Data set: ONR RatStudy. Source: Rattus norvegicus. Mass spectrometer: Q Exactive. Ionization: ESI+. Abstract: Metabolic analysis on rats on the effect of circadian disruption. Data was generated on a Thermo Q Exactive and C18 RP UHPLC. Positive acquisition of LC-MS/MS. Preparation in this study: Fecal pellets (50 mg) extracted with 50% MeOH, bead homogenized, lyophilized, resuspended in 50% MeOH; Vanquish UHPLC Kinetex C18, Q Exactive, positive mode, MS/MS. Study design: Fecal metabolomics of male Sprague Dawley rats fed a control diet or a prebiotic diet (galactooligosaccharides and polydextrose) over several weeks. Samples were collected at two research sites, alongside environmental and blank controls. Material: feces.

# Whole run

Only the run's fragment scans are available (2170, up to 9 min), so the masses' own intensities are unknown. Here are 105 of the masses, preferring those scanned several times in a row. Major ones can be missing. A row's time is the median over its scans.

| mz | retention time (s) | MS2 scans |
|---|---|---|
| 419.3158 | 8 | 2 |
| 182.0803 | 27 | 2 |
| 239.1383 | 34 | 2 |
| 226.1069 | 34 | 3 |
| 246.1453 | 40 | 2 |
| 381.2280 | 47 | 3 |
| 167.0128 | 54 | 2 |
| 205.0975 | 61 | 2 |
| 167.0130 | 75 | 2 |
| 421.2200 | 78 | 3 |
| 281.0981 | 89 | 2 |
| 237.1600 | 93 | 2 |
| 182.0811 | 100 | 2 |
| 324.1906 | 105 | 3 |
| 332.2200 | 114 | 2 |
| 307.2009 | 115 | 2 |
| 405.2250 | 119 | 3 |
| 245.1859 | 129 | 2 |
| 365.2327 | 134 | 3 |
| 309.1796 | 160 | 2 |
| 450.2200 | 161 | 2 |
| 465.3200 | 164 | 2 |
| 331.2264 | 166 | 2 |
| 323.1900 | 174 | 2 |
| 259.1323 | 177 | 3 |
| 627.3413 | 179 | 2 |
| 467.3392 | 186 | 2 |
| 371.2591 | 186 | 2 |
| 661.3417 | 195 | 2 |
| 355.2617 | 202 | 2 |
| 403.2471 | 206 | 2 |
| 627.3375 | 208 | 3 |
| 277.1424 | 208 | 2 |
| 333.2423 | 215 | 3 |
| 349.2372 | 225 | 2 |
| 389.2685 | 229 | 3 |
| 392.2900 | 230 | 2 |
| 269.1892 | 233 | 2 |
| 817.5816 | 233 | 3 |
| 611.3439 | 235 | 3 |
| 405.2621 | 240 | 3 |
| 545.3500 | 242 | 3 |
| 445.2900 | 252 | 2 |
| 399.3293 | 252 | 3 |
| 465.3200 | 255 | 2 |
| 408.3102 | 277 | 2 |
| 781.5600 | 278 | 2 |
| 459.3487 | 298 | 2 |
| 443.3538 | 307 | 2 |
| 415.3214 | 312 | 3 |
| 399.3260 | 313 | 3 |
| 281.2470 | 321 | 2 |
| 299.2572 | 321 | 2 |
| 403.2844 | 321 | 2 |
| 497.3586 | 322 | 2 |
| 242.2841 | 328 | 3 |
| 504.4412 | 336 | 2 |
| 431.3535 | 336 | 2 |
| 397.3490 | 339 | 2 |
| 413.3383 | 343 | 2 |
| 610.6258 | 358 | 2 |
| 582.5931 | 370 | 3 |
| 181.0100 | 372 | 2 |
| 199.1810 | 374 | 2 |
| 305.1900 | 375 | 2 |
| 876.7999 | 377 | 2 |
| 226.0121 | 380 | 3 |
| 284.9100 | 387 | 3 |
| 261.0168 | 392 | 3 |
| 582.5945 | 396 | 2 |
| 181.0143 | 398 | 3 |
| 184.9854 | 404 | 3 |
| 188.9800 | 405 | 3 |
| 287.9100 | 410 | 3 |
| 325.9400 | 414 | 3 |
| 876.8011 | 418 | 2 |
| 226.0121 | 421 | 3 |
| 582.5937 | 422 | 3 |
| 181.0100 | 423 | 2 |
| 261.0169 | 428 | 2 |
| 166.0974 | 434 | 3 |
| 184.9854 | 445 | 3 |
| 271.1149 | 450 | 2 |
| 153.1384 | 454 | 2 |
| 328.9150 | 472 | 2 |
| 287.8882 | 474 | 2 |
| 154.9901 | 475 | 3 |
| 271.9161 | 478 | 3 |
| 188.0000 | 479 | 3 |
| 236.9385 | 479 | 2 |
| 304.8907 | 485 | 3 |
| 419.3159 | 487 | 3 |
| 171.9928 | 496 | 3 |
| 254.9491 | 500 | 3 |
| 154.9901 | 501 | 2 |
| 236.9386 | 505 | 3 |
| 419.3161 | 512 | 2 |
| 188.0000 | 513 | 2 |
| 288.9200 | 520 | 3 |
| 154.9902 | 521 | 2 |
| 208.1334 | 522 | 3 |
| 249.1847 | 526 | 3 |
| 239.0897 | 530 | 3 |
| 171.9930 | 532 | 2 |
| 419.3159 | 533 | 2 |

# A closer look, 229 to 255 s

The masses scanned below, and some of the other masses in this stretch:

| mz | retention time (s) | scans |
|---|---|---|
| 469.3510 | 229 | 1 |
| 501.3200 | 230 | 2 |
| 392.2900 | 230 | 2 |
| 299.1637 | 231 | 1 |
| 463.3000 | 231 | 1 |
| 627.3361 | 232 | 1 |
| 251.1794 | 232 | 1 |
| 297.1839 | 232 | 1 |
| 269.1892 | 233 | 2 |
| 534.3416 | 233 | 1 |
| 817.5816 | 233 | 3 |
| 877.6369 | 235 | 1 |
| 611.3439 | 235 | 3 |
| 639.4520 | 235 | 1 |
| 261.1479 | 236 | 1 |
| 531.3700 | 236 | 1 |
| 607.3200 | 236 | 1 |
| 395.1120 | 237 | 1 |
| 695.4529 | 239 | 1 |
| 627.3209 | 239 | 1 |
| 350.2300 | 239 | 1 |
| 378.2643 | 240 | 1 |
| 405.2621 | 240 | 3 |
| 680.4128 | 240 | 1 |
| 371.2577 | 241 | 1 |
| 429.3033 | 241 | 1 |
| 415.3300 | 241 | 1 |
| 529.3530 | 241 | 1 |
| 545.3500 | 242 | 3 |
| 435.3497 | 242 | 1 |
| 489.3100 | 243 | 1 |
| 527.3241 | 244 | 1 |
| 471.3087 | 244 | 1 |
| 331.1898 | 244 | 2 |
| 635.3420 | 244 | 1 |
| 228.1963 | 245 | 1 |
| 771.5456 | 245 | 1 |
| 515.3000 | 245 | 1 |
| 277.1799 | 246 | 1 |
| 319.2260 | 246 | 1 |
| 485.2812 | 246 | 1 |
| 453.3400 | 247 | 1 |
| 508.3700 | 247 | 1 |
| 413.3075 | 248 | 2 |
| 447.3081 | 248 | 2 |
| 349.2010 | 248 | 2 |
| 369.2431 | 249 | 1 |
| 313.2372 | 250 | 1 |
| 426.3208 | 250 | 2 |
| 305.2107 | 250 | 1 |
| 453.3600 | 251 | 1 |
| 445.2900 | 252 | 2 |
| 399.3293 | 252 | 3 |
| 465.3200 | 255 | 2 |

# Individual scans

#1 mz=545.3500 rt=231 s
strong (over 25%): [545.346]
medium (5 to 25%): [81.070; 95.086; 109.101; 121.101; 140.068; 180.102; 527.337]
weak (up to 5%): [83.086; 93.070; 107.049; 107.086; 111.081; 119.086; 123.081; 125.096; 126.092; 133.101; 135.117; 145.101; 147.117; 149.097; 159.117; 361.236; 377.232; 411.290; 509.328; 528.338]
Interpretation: Tentative composition C32H49O7+. A better scan would help confirm this. (p = 0.71).
Peak assignments: 81.070 C6H9+ | 83.086 C6H11+ | 93.070 C7H9+ | 95.086 C7H11+ | 107.049 C7H7O+ | 107.086 C8H11+ | 109.101 C8H13+ | 111.081 C7H11O+ | 119.086 C9H11+ | 123.081 C8H11O+ | 125.096 C8H13O+ | 135.117 C10H15+ | 145.101 C11H13+ | 147.117 C11H15+ | 149.097 C10H13O+ | 159.117 C12H15+ | 361.236 C22H33O4+ | 377.232 C22H33O5+ | 411.290 C27H39O3+ | 509.328 C32H45O5+ loss of 2 H2O | 527.337 C32H47O6+ loss of H2O | 545.346 C32H49O7+ (precursor)

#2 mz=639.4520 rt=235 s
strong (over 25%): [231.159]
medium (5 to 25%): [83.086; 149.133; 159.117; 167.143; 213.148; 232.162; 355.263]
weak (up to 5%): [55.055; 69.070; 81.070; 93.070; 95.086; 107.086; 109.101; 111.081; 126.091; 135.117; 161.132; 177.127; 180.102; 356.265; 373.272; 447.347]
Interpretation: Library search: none. Formula: undetermined. Small ions: 159.117 C12H15+, 149.133 C11H17+, 83.086 C6H11+.

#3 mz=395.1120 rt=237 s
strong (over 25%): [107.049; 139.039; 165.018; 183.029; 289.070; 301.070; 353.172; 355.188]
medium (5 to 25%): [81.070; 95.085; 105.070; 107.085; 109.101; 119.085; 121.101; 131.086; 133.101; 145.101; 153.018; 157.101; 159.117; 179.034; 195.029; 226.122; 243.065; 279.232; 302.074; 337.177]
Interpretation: Ion C22H19O7+, likely [M+H]+ of C22H18O7; structure open. (p = 0.98).
Peak assignments: 81.070 C6H9+ | 95.085 C7H11+ | 105.070 C8H9+ | 107.049 C7H7O+ | 107.085 C8H11+ | 119.085 C9H11+ | 131.086 C10H11+ | 139.039 C7H7O3+ | 145.101 C11H13+ | 153.018 C7H5O4+ | 157.101 C12H13+ | 165.018 C8H5O4+ | 179.034 C9H7O4+ | 183.029 C8H7O5+ | 195.029 C9H7O5+ | 243.065 C14H11O4+ | 289.070 C15H13O6+ | 301.070 C16H13O6+ loss of C6H6O

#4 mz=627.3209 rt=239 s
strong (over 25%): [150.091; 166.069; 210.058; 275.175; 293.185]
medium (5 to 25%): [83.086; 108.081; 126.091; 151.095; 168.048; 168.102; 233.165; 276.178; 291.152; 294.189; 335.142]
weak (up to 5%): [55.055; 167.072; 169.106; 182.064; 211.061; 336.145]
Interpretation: Tentative composition C33H47N4O6S+. (p = 0.81).
Peak assignments: 83.086 C6H11+ | 108.081 C7H10N+ | 126.091 C7H12NO+ | 150.091 C9H12NO+ | 166.069 C9H12NS+ | 168.048 C8H10NOS+ | 168.102 C9H14NO2+ | 210.058 C10H12NO2S+ | 233.165 C14H21N2O+ | 275.175 C16H23N2O2+ | 291.152 C16H23N2OS+ | 293.185 C16H25N2O3+

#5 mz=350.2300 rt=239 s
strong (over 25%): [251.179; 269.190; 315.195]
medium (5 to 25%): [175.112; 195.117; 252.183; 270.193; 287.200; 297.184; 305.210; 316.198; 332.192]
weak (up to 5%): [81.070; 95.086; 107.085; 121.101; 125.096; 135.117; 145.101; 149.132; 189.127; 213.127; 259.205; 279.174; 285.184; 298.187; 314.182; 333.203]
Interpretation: [M+NH4]+ of C20H28O4; a weak lead is CC(C)(O)c1ccc2c(c1)C(O)CC1C(C)(C(=O)O)CCCC21C or something close to it. (p = 0.65).
Peak assignments: 95.086 C7H11+ | 135.117 C10H15+ | 175.112 C12H15O+ | 189.127 C13H17O+ | 251.179 C19H23+ | 269.190 C19H25O+ | 279.174 C20H23O+ | 287.200 C19H27O2+ loss of CH5NO2 | 297.184 C20H25O2+ loss of 2 H2O + NH3 | 305.210 C19H29O3+ loss of CH3NO | 315.195 C20H27O3+ loss of H2O + NH3
Structure candidates for C20H28O4 [M+NH4]+, most likely first: CC(C)(O)c1ccc2c(c1)C(O)CC1C(C)(C(=O)O)CCCC21C (0.28) | CC(CO)c1ccc2c(c1)C(O)CC1C(C)(C(=O)O)CCCC21C (0.12) | 1beta,7beta-Dihydroxydehydroabietic acid, CC(C)c1ccc2c(c1)C(O)CC1C(C)(C(=O)O)CCC(O)C21C (0.05) | CC(C)(O)c1ccc2c(c1)CCC1C(C)(C(=O)O)CCC(O)C21C (0.03) | CC(O)(CO)c1ccc2c(c1)CCC1C(C)(C(=O)O)CCCC21C (0.03) | other (0.49)

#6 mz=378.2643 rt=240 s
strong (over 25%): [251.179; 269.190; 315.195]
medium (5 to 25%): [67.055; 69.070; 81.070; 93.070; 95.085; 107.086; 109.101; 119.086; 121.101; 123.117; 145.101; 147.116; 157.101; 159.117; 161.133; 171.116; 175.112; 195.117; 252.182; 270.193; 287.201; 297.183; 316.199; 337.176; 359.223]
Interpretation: Ion C22H36NO4+, likely [M+NH4]+ of C22H32O4; structure open. (p = 0.83).
Peak assignments: 67.055 C5H7+ | 69.070 C5H9+ | 81.070 C6H9+ | 93.070 C7H9+ | 95.085 C7H11+ | 107.086 C8H11+ | 109.101 C8H13+ | 119.086 C9H11+ | 123.117 C9H15+ | 145.101 C11H13+ | 147.116 C11H15+ | 157.101 C12H13+ | 159.117 C12H15+ | 161.133 C12H17+ | 171.116 C13H15+ | 175.112 C12H15O+ | 195.117 C15H15+ | 251.179 C19H23+ | 269.190 C19H25O+ | 287.201 C19H27O2+ loss of C3H9NO2 | 297.183 C20H25O2+ | 315.195 C20H27O3+

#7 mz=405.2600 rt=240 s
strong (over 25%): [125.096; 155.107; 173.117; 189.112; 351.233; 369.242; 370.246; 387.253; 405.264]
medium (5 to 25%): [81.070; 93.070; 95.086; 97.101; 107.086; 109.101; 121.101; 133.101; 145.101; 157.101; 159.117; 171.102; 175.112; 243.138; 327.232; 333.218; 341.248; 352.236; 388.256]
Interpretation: The ion is C24H37O5+. (p = 0.92). Class: Steroids and steroid derivatives. A better scan would help confirm this.
Peak assignments: 81.070 C6H9+ | 93.070 C7H9+ | 95.086 C7H11+ | 97.101 C7H13+ | 107.086 C8H11+ | 109.101 C8H13+ | 125.096 C8H13O+ | 145.101 C11H13+ | 155.107 C9H15O2+ | 157.101 C12H13+ | 159.117 C12H15+ | 171.102 C9H15O3+ | 173.117 C9H17O3+ | 175.112 C12H15O+ | 189.112 C9H17O4+ | 243.138 C16H19O2+ | 327.232 C22H31O2+ loss of C2H6O3 | 341.248 C23H33O2+ loss of CH2O2 + H2O | 351.233 C24H31O2+ loss of 3 H2O | 369.242 C24H33O3+ loss of 2 H2O | 387.253 C24H35O4+ loss of H2O | 405.264 C24H37O5+ (precursor)
Structure candidates for C24H36O5 [M+H]+, most likely first: 3alpha,11-Dihydroxy-12-oxo-5beta-chol-9(11)-en-24-oic Acid, CC(CCC(=O)O)C1CCC2C3CCC4CC(O)CCC4(C)C3=C(O)C(=O)C12C (0.17) | 2beta,3beta-Dihydroxy-6-oxo-5alpha-chol-7-en-24-oic acid, CC(CCC(=O)O)C1CCC2C3=CC(=O)C4CC(O)C(O)CC4(C)C3CCC21C (0.05) | 6,7-diketolithocholic acid, CC(CCC(=O)O)C1CCC2C3C(=O)C(=O)C4CC(O)CCC4(C)C3CCC12C (0.03) | 3alpha-Hydroxy-1,7-dioxo-5beta-cholan-24-oic Acid, CC(CCC(=O)O)C1CCC2C3C(=O)CC4CC(O)CC(=O)C4(C)C3CCC12C (0.03) | other (0.72)

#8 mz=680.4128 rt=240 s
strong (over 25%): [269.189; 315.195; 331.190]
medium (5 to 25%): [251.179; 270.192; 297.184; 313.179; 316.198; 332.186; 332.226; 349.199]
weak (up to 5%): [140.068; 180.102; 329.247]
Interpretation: Tentative composition C40H58NO8+. (p = 0.56).
Peak assignments: 180.102 C10H14NO2+ | 251.179 C19H23+ | 269.189 C19H25O+ | 297.184 C20H25O2+ | 313.179 C20H25O3+ | 315.195 C20H27O3+ | 331.190 C20H27O4+ | 332.186 C19H26NO4+ | 349.199 C20H29O5+

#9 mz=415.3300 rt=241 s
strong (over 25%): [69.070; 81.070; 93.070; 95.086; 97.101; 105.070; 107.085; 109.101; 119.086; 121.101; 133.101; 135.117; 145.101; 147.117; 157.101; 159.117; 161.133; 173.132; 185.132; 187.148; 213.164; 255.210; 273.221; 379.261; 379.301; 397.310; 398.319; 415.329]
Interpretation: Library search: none. Formula: undetermined. Small ions: 173.132 C13H17+, 161.133 C12H17+, 159.117 C12H15+, 157.101 C12H13+, 147.117 C11H15+, 145.101 C11H13+, 135.117 C10H15+, 119.086 C9H11+, 109.101 C8H13+, 107.085 C8H11+, 105.070 C8H9+, 97.101 C7H13+, 95.086 C7H11+, 93.070 C7H9+, 81.070 C6H9+, 69.070 C5H9+.

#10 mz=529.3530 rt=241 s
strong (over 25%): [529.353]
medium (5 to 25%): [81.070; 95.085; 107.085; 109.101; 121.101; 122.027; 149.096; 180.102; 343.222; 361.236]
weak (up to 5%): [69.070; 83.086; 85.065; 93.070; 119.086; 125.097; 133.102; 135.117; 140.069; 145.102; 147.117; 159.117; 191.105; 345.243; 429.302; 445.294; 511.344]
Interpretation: Tentative composition C32H49O6+. (p = 0.80).
Peak assignments: 69.070 C5H9+ | 81.070 C6H9+ | 83.086 C6H11+ | 85.065 C5H9O+ | 93.070 C7H9+ | 95.085 C7H11+ | 107.085 C8H11+ | 109.101 C8H13+ | 119.086 C9H11+ | 125.097 C8H13O+ | 135.117 C10H15+ | 145.102 C11H13+ | 147.117 C11H15+ | 149.096 C10H13O+ | 159.117 C12H15+ | 191.105 C12H15O2+ | 345.243 C22H33O3+ | 361.236 C22H33O4+ | 429.302 C27H41O4+ | 445.294 C27H41O5+ loss of C5H8O | 511.344 C32H47O5+ loss of H2O | 529.353 C32H49O6+ (precursor)

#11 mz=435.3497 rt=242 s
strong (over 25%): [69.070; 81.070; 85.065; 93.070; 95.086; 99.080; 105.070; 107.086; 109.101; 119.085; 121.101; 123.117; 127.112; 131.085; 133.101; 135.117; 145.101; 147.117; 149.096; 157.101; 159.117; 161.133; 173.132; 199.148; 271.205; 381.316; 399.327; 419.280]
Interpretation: The ion is C27H47O4+. (p = 1.00).
Peak assignments: 69.070 C5H9+ | 81.070 C6H9+ | 85.065 C5H9O+ | 93.070 C7H9+ | 95.086 C7H11+ | 99.080 C6H11O+ | 105.070 C8H9+ | 107.086 C8H11+ | 109.101 C8H13+ | 119.085 C9H11+ | 123.117 C9H15+ | 127.112 C8H15O+ | 131.085 C10H11+ | 135.117 C10H15+ | 145.101 C11H13+ | 147.117 C11H15+ | 149.096 C10H13O+ | 157.101 C12H13+ | 159.117 C12H15+ | 161.133 C12H17+ | 173.132 C13H17+ | 199.148 C15H19+ | 381.316 C27H41O+ loss of 3 H2O | 399.327 C27H43O2+ loss of 2 H2O

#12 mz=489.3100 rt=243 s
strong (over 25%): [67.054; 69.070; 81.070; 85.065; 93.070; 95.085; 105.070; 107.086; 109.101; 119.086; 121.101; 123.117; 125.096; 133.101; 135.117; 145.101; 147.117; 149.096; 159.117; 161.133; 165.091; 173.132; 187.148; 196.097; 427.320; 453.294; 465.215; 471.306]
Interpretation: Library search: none. Formula: undetermined. Small ions: 173.132 C13H17+, 161.133 C12H17+, 159.117 C12H15+, 147.117 C11H15+, 145.101 C11H13+, 135.117 C10H15+, 123.117 C9H15+, 119.086 C9H11+, 109.101 C8H13+, 107.086 C8H11+, 105.070 C8H9+, 95.085 C7H11+, 93.070 C7H9+, 81.070 C6H9+, 69.070 C5H9+, 67.054 C5H7+.

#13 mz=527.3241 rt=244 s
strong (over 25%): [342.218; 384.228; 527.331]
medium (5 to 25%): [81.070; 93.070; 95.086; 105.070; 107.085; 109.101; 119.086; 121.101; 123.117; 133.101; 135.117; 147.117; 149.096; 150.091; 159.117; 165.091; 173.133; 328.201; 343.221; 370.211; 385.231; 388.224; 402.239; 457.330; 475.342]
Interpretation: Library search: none. Formula: undetermined. Small ions: 173.133 C13H17+, 159.117 C12H15+, 147.117 C11H15+, 135.117 C10H15+, 123.117 C9H15+, 119.086 C9H11+, 109.101 C8H13+, 107.085 C8H11+, 105.070 C8H9+, 95.086 C7H11+, 93.070 C7H9+, 81.070 C6H9+.

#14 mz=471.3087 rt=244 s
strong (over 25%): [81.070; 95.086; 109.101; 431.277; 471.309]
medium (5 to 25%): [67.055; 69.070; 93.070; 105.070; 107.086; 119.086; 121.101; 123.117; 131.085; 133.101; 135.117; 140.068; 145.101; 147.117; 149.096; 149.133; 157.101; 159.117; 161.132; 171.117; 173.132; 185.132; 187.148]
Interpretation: Tentative composition C27H44NaO5+. (p = 0.61).
Peak assignments: 67.055 C5H7+ | 69.070 C5H9+ | 81.070 C6H9+ | 93.070 C7H9+ | 95.086 C7H11+ | 105.070 C8H9+ | 107.086 C8H11+ | 109.101 C8H13+ | 119.086 C9H11+ | 123.117 C9H15+ | 131.085 C10H11+ | 135.117 C10H15+ | 145.101 C11H13+ | 147.117 C11H15+ | 149.096 C10H13O+ | 149.133 C11H17+ | 157.101 C12H13+ | 159.117 C12H15+ | 161.132 C12H17+ | 171.117 C13H15+ | 173.132 C13H17+ | 185.132 C14H17+ | 187.148 C14H19+ | 471.309 C27H44NaO5+ (precursor)
Structure candidates for C27H44O5 [M+Na]+, most likely first: C=CCC1C(O)C2C(CC(O)C3(C)C(C(C)CCC(=O)O)CCC23)C2(C)CCC(O)CC12 (0.06) | C=CCOC(=O)CCC(C)C1CCC2C3C(O)CC4CC(O)CCC4(C)C3CC(O)C12C (0.05) | other (0.89)

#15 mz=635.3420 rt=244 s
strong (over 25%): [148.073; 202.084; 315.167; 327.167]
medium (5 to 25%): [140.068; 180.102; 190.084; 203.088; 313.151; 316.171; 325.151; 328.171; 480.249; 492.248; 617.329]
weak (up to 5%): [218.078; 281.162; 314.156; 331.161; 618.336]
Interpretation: Tentative composition C33H48N4NaO7+. (p = 0.69).
Peak assignments: 140.068 C5H11NNaO2+ | 148.073 C7H11NNaO+ | 180.102 C10H14NO2+ | 190.084 C9H13NNaO2+ | 617.329 C33H46N4NaO6+ loss of H2O

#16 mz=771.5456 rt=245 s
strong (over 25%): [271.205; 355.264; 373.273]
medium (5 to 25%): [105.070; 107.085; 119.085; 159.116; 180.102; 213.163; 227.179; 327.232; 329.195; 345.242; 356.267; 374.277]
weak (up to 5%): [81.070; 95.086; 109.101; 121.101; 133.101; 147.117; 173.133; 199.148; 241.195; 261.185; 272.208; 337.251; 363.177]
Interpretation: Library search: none. Formula: undetermined. Small ions: 119.085 C9H11+, 107.085 C8H11+, 105.070 C8H9+.

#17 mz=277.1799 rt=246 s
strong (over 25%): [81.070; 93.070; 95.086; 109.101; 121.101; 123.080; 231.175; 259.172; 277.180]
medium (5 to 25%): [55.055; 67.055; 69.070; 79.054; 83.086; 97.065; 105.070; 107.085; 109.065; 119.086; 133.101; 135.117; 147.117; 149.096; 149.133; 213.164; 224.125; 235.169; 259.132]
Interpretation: The ion is C17H25O3+. (p = 0.99).
Peak assignments: 55.055 C4H7+ | 67.055 C5H7+ | 69.070 C5H9+ | 79.054 C6H7+ | 81.070 C6H9+ | 83.086 C6H11+ | 93.070 C7H9+ | 95.086 C7H11+ | 97.065 C6H9O+ | 105.070 C8H9+ | 107.085 C8H11+ | 109.065 C7H9O+ | 109.101 C8H13+ | 119.086 C9H11+ | 123.080 C8H11O+ | 135.117 C10H15+ | 147.117 C11H15+ | 149.096 C10H13O+ | 149.133 C11H17+ | 213.164 C16H21+ loss of CH2O2 + H2O | 231.175 C16H23O+ loss of CH2O2 | 235.169 C15H23O2+ loss of C2H2O | 277.180 C17H25O3+ (precursor)
Structure candidates for C17H24O3 [M+H]+, most likely first: 13-Keto-8(14)-Podocarpen-18-oic acid, CC1(C(=O)O)CCCC2(C)C3CCC(=O)C=C3CCC12 (0.10) | other (0.90)

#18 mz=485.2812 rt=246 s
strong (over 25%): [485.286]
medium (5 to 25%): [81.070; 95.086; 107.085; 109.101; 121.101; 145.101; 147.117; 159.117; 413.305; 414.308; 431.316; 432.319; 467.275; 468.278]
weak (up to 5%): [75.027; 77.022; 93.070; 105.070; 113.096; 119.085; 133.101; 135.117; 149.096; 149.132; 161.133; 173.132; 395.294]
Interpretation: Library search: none. Formula: undetermined. Small ions: 173.132 C13H17+, 161.133 C12H17+, 159.117 C12H15+, 149.132 C11H17+, 147.117 C11H15+, 145.101 C11H13+, 135.117 C10H15+, 119.085 C9H11+, 109.101 C8H13+, 107.085 C8H11+, 105.070 C8H9+, 95.086 C7H11+, 93.070 C7H9+, 81.070 C6H9+, 77.022 C2H5O3+.

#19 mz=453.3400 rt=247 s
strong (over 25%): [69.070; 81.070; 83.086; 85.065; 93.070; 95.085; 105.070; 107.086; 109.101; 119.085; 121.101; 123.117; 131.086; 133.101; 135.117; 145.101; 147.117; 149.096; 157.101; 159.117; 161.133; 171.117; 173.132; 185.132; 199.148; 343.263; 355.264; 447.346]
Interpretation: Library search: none. Formula candidates: C27H49O3S+, score 0.25; C23H49O8+, score 0.12. Small ions: 173.132 C13H17+, 171.117 C13H15+, 161.133 C12H17+, 159.117 C12H15+, 157.101 C12H13+, 147.117 C11H15+, 145.101 C11H13+, 135.117 C10H15+, 131.086 C10H11+, 123.117 C9H15+, 119.085 C9H11+, 109.101 C8H13+, 107.086 C8H11+, 105.070 C8H9+, 95.085 C7H11+, 93.070 C7H9+, 83.086 C6H11+, 81.070 C6H9+, 69.070 C5H9+.

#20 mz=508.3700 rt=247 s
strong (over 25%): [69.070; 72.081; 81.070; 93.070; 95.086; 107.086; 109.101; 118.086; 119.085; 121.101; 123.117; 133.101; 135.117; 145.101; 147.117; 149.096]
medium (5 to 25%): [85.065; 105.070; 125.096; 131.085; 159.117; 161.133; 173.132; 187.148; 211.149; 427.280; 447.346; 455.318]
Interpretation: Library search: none. Formula: undetermined. Small ions: 173.132 C13H17+, 161.133 C12H17+, 159.117 C12H15+, 147.117 C11H15+, 145.101 C11H13+, 135.117 C10H15+, 131.085 C10H11+, 123.117 C9H15+, 119.085 C9H11+, 118.086 C5H12NO2+, 109.101 C8H13+, 107.086 C8H11+, 105.070 C8H9+, 95.086 C7H11+, 93.070 C7H9+, 81.070 C6H9+, 72.081 C4H10N+, 69.070 C5H9+.

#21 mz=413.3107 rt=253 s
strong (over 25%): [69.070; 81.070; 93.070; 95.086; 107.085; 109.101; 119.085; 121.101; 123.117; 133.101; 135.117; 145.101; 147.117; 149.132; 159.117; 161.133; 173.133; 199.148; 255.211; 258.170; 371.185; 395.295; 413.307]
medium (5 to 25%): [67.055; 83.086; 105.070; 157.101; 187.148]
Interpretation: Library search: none. Formula candidates: C21H41N4O4+, score 0.09. Small ions: 173.133 C13H17+, 161.133 C12H17+, 159.117 C12H15+, 157.101 C12H13+, 149.132 C11H17+, 147.117 C11H15+, 145.101 C11H13+, 135.117 C10H15+, 123.117 C9H15+, 119.085 C9H11+, 109.101 C8H13+, 107.085 C8H11+, 105.070 C8H9+, 95.086 C7H11+, 93.070 C7H9+, 83.086 C6H11+, 81.070 C6H9+, 69.070 C5H9+, 67.055 C5H7+.

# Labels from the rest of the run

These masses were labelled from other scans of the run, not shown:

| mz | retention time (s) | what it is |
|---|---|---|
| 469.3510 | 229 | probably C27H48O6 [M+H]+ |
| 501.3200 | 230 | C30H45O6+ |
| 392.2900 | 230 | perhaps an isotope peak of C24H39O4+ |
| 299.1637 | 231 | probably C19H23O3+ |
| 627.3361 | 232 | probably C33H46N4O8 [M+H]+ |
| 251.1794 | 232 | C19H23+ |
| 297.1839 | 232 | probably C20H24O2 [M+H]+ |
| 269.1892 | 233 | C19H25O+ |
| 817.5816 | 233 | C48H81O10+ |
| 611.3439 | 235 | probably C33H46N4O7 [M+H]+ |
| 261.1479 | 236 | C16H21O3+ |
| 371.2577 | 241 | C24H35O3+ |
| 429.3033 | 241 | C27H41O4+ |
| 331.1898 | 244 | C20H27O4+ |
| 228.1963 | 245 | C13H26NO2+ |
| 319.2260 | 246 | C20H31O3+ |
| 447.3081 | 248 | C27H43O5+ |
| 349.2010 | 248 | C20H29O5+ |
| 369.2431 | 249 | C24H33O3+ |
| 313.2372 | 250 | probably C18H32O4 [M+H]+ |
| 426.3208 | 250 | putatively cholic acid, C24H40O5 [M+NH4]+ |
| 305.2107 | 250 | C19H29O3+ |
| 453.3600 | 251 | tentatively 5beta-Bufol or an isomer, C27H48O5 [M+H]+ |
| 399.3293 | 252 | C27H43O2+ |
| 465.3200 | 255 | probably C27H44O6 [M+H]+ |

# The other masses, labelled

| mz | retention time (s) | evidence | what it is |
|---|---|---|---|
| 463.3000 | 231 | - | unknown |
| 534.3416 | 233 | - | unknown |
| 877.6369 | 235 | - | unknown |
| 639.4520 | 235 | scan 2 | unknown |
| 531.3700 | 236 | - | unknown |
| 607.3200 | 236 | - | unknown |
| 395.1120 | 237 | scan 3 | probably C22H18O7 [M+H]+ |
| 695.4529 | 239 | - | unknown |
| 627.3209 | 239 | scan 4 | tentatively C33H47N4O6S+ |
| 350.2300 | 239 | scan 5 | tentatively CC(C)(O)c1ccc2c(c1)C(O)CC1C(C)(C(=O)O)CCCC21C or an isomer, C20H28O4 [M+NH4]+ |
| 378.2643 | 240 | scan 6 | probably C22H32O4 [M+NH4]+ |
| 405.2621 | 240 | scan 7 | probably C24H37O5+ |
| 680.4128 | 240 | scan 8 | tentatively C40H58NO8+ |
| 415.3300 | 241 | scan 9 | unknown |
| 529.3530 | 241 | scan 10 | tentatively C32H49O6+ |
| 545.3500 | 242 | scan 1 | tentatively C32H49O7+ |
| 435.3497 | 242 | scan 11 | C27H47O4+ |
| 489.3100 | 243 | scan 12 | unknown |
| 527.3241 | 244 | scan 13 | unknown |
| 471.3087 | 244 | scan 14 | tentatively C27H44NaO5+ |
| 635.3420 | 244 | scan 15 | tentatively C33H48N4NaO7+ |
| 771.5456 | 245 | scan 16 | unknown |
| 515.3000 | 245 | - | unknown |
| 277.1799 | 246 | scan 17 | C17H25O3+ |
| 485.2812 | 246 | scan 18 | unknown |
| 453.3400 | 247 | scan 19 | unknown |
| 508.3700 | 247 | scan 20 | unknown |
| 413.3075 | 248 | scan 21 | unknown |
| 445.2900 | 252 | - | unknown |